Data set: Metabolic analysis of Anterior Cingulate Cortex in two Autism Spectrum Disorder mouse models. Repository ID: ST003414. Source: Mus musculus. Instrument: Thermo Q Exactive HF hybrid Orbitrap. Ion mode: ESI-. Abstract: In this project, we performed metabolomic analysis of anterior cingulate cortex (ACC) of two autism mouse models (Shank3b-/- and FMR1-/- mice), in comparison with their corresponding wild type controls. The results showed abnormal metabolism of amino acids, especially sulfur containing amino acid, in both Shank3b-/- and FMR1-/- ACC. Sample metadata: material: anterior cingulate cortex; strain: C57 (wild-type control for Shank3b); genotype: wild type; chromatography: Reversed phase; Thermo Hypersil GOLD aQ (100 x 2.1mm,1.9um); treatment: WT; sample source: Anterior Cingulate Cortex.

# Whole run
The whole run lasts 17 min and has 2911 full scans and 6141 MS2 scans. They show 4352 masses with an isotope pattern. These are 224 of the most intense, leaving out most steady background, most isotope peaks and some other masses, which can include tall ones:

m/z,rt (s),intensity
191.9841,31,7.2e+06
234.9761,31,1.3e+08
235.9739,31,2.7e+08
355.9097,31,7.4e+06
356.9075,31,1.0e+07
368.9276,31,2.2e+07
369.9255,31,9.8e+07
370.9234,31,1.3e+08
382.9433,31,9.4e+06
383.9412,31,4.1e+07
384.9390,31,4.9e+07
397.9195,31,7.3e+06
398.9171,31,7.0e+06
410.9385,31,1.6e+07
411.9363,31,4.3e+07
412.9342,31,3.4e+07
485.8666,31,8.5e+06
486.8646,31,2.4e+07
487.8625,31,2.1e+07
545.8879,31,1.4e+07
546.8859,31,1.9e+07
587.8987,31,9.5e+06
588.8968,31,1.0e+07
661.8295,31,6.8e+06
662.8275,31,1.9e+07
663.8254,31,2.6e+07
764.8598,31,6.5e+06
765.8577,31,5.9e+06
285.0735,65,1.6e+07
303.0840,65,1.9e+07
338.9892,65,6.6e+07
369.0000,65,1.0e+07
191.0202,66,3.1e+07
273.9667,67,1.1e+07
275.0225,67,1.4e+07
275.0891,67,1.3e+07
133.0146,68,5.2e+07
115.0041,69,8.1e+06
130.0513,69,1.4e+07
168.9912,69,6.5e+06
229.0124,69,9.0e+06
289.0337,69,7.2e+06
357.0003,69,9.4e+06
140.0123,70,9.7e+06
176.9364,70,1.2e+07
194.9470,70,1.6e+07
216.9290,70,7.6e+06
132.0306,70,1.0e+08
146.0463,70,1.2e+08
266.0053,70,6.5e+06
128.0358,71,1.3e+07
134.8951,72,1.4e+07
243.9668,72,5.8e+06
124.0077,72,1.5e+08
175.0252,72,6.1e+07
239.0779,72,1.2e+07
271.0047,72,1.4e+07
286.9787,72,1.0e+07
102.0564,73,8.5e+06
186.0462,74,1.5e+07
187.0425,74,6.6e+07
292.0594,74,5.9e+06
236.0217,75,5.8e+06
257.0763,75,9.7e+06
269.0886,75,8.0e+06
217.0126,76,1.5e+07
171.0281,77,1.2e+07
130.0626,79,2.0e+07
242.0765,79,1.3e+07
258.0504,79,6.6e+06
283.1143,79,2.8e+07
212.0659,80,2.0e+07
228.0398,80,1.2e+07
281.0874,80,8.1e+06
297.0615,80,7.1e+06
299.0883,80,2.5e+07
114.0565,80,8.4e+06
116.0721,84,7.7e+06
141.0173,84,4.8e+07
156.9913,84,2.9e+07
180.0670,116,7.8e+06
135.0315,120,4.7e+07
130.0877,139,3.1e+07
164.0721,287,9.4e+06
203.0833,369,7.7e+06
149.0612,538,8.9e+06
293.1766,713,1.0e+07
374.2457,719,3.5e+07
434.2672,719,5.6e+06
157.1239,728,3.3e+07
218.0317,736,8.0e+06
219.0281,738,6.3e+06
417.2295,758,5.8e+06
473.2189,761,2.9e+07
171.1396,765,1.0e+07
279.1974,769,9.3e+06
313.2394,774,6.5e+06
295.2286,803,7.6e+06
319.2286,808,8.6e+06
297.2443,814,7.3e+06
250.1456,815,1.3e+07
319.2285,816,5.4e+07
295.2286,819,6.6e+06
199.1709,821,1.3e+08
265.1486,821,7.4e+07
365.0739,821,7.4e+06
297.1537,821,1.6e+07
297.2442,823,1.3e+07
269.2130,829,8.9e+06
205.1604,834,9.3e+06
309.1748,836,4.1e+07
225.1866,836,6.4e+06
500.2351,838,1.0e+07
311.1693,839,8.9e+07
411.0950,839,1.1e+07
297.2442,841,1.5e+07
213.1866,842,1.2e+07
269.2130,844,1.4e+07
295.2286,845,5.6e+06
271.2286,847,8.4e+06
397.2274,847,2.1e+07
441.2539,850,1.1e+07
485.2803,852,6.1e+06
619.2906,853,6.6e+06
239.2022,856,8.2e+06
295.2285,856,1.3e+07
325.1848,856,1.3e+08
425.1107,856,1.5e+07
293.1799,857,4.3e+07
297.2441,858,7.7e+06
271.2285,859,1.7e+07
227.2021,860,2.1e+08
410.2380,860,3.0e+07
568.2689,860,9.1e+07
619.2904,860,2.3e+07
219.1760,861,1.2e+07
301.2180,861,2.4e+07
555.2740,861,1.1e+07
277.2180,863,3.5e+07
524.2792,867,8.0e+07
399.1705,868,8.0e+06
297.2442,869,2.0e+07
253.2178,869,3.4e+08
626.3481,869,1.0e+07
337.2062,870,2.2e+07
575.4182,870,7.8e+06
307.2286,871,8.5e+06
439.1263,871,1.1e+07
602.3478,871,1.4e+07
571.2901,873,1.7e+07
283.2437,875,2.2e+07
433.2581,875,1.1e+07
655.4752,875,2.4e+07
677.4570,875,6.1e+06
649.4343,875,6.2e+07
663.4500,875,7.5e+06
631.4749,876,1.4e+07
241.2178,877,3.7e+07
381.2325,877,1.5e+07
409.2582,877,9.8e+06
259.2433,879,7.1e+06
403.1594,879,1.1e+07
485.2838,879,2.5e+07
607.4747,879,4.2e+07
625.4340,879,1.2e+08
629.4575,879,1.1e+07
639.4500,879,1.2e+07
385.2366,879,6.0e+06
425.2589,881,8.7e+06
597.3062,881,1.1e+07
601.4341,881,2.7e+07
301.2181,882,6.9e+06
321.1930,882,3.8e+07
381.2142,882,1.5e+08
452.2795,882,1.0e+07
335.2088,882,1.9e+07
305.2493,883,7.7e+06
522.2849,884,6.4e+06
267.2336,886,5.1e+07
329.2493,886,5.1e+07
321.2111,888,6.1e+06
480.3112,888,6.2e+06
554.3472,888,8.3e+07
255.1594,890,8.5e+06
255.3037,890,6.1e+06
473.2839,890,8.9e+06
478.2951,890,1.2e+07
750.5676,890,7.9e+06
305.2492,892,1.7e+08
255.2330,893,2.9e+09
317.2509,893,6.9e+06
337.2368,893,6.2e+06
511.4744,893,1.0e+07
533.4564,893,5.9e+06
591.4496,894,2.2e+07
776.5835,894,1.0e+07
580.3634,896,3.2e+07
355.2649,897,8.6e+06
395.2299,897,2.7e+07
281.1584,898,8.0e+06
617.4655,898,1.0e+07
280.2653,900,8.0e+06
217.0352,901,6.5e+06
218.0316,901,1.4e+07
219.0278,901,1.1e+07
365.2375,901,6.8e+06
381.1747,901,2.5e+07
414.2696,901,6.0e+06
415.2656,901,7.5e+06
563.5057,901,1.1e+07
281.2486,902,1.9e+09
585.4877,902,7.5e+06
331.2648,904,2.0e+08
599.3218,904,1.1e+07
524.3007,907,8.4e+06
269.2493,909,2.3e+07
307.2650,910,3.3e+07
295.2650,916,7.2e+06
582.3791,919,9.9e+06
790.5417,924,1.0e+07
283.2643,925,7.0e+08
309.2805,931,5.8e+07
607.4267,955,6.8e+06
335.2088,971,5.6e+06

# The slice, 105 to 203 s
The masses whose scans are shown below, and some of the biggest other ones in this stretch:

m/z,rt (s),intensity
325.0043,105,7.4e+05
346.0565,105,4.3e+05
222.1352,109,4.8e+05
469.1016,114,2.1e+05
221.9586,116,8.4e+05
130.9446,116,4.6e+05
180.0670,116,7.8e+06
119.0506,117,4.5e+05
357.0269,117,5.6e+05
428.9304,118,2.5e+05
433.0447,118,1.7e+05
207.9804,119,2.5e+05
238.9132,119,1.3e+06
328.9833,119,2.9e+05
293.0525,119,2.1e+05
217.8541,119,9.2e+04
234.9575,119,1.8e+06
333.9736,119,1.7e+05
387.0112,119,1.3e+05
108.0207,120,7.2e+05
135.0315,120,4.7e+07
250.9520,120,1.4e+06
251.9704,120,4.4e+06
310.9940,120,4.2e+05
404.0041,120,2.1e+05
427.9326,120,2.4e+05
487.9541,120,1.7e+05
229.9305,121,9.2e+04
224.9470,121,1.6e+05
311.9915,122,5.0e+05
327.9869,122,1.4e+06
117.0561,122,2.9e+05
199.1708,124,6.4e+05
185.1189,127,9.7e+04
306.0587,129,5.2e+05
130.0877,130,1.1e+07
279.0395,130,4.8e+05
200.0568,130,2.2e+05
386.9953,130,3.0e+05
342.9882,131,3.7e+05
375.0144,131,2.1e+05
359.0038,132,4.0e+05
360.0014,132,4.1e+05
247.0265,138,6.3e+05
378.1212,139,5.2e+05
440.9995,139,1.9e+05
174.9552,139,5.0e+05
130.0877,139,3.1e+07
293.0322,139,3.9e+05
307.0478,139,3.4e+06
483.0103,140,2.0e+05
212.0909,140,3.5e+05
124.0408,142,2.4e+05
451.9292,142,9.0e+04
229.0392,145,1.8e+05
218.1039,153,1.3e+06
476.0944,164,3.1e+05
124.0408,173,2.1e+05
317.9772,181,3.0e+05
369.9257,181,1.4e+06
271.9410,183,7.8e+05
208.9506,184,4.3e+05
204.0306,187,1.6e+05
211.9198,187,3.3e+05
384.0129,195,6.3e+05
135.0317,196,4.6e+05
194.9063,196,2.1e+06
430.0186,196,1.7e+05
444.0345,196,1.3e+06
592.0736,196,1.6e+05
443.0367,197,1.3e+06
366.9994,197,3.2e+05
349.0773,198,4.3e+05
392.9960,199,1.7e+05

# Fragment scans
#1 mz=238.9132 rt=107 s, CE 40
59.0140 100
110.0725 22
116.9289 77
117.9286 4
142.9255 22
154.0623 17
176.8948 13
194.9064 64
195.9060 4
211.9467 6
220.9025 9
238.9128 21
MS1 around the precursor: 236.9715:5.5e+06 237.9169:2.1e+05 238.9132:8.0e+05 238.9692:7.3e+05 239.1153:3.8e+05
Likely inorganic or metal-containing ion. Estimated probability 0.80. The spectrum may be mixed.

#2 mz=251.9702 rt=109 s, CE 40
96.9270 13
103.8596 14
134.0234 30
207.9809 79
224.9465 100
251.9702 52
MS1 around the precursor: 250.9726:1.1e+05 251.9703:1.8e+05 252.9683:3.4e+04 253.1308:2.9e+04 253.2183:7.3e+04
Likely inorganic or metal-containing ion. Estimated probability 0.80.

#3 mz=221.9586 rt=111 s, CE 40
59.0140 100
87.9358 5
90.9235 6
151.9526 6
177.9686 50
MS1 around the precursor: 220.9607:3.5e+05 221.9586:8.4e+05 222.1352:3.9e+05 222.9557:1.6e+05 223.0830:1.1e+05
Mass differences fit CO2 to 177.9686.

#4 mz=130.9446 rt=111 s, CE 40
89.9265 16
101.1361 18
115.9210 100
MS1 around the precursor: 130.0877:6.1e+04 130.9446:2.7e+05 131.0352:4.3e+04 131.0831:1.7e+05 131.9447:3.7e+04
Likely inorganic or metal-containing ion. Estimated probability 0.80.

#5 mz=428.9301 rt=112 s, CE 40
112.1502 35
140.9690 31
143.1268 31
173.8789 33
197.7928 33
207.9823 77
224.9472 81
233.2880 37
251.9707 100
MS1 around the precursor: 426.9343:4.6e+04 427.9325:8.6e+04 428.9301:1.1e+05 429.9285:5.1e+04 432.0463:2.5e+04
Likely copper adduct ion: CuC16H7O9Na-. Estimated probability 0.56.

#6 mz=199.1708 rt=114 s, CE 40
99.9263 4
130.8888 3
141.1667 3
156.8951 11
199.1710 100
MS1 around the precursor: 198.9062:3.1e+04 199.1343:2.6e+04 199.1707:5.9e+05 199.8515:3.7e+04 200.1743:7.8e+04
Composition C12H23O2-; not identified further.

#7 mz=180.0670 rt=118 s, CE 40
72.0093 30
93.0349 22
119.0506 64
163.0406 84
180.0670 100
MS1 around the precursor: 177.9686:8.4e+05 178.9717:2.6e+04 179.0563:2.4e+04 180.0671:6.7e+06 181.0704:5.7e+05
[M-H]- of Tyrosine (C9H11NO3); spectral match. NC(Cc1ccc(O)cc1)C(=O)O. (Carboxylic acids and derivatives).
Annotated peaks:
  180.0670 = C9H10NO3- (precursor)
  163.0406 = C9H7O3-
  119.0506 = C8H7O-
  93.0349 = C6H5O- (piece *c1ccc(O)cc1)
  72.0093 = C2H2NO2-

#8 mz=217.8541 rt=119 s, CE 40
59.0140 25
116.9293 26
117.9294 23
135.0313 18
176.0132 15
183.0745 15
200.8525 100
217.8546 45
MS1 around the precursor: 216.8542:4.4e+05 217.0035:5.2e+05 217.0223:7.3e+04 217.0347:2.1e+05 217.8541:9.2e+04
Likely inorganic or metal-containing ion. Estimated probability 0.80.

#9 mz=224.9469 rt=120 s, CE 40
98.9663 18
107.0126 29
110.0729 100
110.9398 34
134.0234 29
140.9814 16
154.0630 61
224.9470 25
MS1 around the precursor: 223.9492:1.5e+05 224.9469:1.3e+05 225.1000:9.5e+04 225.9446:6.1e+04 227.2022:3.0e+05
No confident match or formula.

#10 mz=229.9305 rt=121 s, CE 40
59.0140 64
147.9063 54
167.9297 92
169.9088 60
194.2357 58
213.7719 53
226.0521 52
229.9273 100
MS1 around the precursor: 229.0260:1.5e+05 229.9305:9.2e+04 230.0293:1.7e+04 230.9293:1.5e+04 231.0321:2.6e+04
Likely inorganic or metal-containing ion. A better scan would help confirm this. Estimated probability 0.78.

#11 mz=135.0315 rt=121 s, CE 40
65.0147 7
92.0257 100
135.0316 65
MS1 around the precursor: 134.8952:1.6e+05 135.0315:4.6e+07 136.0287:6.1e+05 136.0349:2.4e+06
Composition C5H3N4O-; not identified further. Estimated probability 1.00. Class: Imidazopyrimidines.
Annotated peaks:
  135.0316 = C5H3N4O- (precursor)
  92.0257 = C4H2N3-
  65.0147 = C3HN2-

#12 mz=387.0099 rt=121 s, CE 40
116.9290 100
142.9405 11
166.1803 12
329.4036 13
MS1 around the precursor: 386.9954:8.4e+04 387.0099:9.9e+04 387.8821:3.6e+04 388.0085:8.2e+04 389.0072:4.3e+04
Likely inorganic or metal-containing ion. Estimated probability 0.65.

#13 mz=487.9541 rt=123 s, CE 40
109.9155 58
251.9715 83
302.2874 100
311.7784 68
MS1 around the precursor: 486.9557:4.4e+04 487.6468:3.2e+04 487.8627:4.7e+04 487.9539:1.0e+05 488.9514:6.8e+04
Likely inorganic or metal-containing ion. Estimated probability 0.65.

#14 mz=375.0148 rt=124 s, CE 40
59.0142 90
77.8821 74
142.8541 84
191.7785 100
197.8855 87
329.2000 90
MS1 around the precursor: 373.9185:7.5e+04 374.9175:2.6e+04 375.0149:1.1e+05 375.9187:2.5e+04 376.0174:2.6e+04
Likely inorganic or metal-containing ion. Estimated probability 0.65.

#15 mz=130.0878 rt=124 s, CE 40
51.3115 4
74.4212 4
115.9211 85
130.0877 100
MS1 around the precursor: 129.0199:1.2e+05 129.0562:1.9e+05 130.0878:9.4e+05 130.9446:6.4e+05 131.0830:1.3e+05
Composition C6H12NO2-; not identified further. A better scan would help confirm this.

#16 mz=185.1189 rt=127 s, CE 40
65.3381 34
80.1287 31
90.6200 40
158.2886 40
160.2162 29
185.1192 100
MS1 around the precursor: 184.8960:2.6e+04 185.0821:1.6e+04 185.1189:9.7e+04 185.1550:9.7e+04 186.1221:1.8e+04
Best ion formula, uncertain: C10H17O3-. A better scan would help confirm this. The spectrum may be mixed.

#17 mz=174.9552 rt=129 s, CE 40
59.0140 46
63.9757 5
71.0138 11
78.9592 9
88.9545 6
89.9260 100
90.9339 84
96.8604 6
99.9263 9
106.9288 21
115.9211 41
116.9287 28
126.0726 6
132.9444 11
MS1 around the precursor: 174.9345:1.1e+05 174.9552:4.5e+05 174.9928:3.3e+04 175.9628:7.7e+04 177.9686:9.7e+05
Likely inorganic or metal-containing ion. Estimated probability 0.80.

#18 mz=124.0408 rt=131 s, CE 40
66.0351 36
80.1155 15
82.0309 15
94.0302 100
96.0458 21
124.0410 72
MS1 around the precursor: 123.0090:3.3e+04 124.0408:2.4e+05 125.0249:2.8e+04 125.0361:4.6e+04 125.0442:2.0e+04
Likely formula C6H7NO2 ([M-H]-, ion C6H6NO2-). Estimated probability 0.99. Class: Organooxygen compounds.
Possible structures for C6H7NO2 [M-H]- (probability):
  5-(hydroxymethyl)-1H-pyrrole-2-carbaldehyde, O=Cc1ccc(CO)[nH]1, p=24%
  4-(hydroxymethyl)-1H-pyrrole-2-carbaldehyde, O=Cc1cc(CO)c[nH]1, p=13%
  3-(hydroxymethyl)-1H-pyrrole-2-carbaldehyde, O=Cc1[nH]ccc1CO, p=9%
  not listed, p=54%
Annotated peaks:
  124.0410 = C6H6NO2- (precursor)
  96.0458 = C5H6NO-
  94.0302 = C5H4NO-
  82.0309 = C4H4NO-
  66.0351 = C4H4N-

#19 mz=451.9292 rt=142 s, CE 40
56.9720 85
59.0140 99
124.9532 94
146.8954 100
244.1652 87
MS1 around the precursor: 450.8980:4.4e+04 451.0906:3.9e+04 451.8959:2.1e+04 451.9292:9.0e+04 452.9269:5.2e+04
Likely inorganic or metal-containing ion. Estimated probability 0.65.

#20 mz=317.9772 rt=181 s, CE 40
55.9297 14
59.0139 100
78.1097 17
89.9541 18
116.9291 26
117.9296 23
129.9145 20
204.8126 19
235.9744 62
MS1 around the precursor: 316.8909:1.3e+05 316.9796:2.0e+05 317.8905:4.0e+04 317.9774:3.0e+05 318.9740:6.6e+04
Likely inorganic or metal-containing ion. Estimated probability 0.80.

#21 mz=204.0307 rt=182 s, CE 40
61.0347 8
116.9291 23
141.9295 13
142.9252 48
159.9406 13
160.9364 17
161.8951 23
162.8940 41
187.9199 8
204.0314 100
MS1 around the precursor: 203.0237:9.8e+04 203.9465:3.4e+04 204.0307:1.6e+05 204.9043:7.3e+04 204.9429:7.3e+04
Likely inorganic or metal-containing ion. Estimated probability 0.80.

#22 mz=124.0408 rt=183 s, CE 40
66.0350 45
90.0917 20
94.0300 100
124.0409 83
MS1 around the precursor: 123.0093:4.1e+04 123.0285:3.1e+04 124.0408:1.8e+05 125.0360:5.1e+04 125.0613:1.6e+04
Likely formula C6H7NO2 ([M-H]-, ion C6H6NO2-). Estimated probability 0.89.
Possible structures for C6H7NO2 [M-H]- (probability):
  5-(hydroxymethyl)-1H-pyrrole-2-carbaldehyde, O=Cc1ccc(CO)[nH]1, p=12%
  2-hydroxy-1-(1H-pyrrol-2-yl)ethanone, O=C(CO)c1ccc[nH]1 (in silico), p=6%
  6-(hydroxymethyl)pyridin-3-ol, OCc1ccc(O)cn1, p=5%
  not listed, p=77%
Annotated peaks:
  124.0409 = C6H6NO2- (precursor)
  94.0300 = C5H4NO-
  66.0350 = C4H4N-

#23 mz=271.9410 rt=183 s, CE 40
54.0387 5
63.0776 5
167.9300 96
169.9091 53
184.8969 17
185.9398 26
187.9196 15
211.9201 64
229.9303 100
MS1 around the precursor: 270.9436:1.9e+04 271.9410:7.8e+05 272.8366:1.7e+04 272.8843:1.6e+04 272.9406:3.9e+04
Likely inorganic or metal-containing ion. Estimated probability 0.80.

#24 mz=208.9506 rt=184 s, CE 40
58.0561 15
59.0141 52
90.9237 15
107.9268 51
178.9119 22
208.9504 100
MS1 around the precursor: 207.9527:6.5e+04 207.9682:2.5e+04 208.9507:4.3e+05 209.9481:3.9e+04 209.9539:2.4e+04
Likely inorganic or metal-containing ion. Estimated probability 0.80.

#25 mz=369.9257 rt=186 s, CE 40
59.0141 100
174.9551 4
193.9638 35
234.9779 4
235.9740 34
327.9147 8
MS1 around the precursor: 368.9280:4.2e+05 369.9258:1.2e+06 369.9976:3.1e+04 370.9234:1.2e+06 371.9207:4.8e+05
Likely inorganic or metal-containing ion. Estimated probability 0.80.

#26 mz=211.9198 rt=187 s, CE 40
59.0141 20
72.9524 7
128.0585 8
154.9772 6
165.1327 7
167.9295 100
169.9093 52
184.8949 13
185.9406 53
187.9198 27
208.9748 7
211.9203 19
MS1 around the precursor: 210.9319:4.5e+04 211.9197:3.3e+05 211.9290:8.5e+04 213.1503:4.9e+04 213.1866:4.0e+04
Likely inorganic or metal-containing ion. Estimated probability 0.80.

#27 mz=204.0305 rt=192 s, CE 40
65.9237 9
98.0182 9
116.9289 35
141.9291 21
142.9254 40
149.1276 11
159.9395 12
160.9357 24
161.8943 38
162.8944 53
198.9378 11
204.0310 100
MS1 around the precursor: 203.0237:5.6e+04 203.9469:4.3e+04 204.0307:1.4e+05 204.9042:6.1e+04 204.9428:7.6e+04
Likely inorganic or metal-containing ion. Estimated probability 0.80.

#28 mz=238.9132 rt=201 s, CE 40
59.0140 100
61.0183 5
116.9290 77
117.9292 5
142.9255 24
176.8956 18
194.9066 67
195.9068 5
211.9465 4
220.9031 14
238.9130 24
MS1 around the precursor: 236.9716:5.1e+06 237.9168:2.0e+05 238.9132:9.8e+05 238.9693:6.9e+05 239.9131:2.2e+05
Likely inorganic or metal-containing ion. Estimated probability 0.80.

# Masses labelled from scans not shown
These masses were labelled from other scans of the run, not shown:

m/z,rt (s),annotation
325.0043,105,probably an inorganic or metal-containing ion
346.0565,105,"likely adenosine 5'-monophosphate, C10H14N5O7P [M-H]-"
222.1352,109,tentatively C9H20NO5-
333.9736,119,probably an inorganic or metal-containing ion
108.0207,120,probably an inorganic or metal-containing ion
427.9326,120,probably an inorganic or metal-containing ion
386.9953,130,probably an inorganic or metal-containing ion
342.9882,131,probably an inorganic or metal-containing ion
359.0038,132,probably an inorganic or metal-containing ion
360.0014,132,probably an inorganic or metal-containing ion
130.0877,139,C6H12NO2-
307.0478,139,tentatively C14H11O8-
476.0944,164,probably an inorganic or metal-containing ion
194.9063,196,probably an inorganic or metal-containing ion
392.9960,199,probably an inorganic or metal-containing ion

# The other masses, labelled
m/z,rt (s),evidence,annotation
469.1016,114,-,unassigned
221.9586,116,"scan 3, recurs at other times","unassigned (perhaps background, or a peak's tail)"
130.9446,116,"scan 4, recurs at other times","probably an inorganic or metal-containing ion (perhaps background, or a peak's tail)"
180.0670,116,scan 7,"putatively Tyrosine, C9H11NO3 [M-H]-"
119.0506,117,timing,probably an in-source fragment of the molecule that gives 180.0670 (putatively Tyrosine)
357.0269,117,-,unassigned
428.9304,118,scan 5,probably a copper adduct ion
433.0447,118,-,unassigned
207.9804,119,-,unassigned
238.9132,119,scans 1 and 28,probably an inorganic or metal-containing ion
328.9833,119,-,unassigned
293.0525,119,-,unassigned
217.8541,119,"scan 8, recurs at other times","probably an inorganic or metal-containing ion (perhaps background, or a peak's tail)"
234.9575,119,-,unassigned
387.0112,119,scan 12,probably an inorganic or metal-containing ion
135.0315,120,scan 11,C5H3N4O-
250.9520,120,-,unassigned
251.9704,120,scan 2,probably an inorganic or metal-containing ion
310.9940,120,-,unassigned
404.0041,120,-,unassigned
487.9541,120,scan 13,probably an inorganic or metal-containing ion
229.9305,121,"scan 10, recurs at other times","probably an inorganic or metal-containing ion (perhaps background, or a peak's tail)"
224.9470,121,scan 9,unassigned
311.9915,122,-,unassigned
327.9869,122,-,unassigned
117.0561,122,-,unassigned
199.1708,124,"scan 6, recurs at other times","probably C12H23O2- (perhaps background, or a peak's tail)"
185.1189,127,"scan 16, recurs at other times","tentatively C10H17O3- (the spectrum may be mixed) (perhaps background, or a peak's tail)"
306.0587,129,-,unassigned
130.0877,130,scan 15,probably C6H12NO2-
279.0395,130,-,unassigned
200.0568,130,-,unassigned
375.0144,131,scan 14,probably an inorganic or metal-containing ion
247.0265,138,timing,probably [M-H]- of the molecule that gives 307.0478 (tentatively C12H8O6)
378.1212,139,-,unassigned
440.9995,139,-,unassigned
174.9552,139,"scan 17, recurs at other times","probably an inorganic or metal-containing ion (perhaps background, or a peak's tail)"
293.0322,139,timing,probably [M+HCOO]- of the molecule that gives 307.0478 (tentatively C12H8O6)
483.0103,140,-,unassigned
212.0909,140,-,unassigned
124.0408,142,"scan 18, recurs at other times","probably C6H7NO2 [M-H]- (perhaps background, or a peak's tail)"
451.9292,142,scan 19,probably an inorganic or metal-containing ion
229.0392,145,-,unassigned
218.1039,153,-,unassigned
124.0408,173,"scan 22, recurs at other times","probably C6H7NO2 [M-H]- (perhaps background, or a peak's tail)"
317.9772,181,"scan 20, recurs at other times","probably an inorganic or metal-containing ion (perhaps background, or a peak's tail)"
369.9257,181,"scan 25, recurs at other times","probably an inorganic or metal-containing ion (perhaps background, or a peak's tail)"
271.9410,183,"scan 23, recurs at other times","probably an inorganic or metal-containing ion (perhaps background, or a peak's tail)"
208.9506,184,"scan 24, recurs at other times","probably an inorganic or metal-containing ion (perhaps background, or a peak's tail)"
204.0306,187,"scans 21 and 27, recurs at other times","probably an inorganic or metal-containing ion (perhaps background, or a peak's tail)"
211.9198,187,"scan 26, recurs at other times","probably an inorganic or metal-containing ion (perhaps background, or a peak's tail)"
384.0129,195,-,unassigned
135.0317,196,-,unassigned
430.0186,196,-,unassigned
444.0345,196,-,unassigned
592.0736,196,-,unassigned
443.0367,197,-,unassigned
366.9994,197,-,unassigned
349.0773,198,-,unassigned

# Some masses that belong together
- At 116 s, 2 masses probably come from one molecule, putatively Tyrosine (C9H11NO3): 180.0670 [M-H]- and 119.0506 fragment.
- At 139 s, 3 masses probably come from one molecule, C12H8O6: 307.0478 [M+CH3COO]-, 247.0265 [M-H]- and 293.0322 [M+HCOO]-.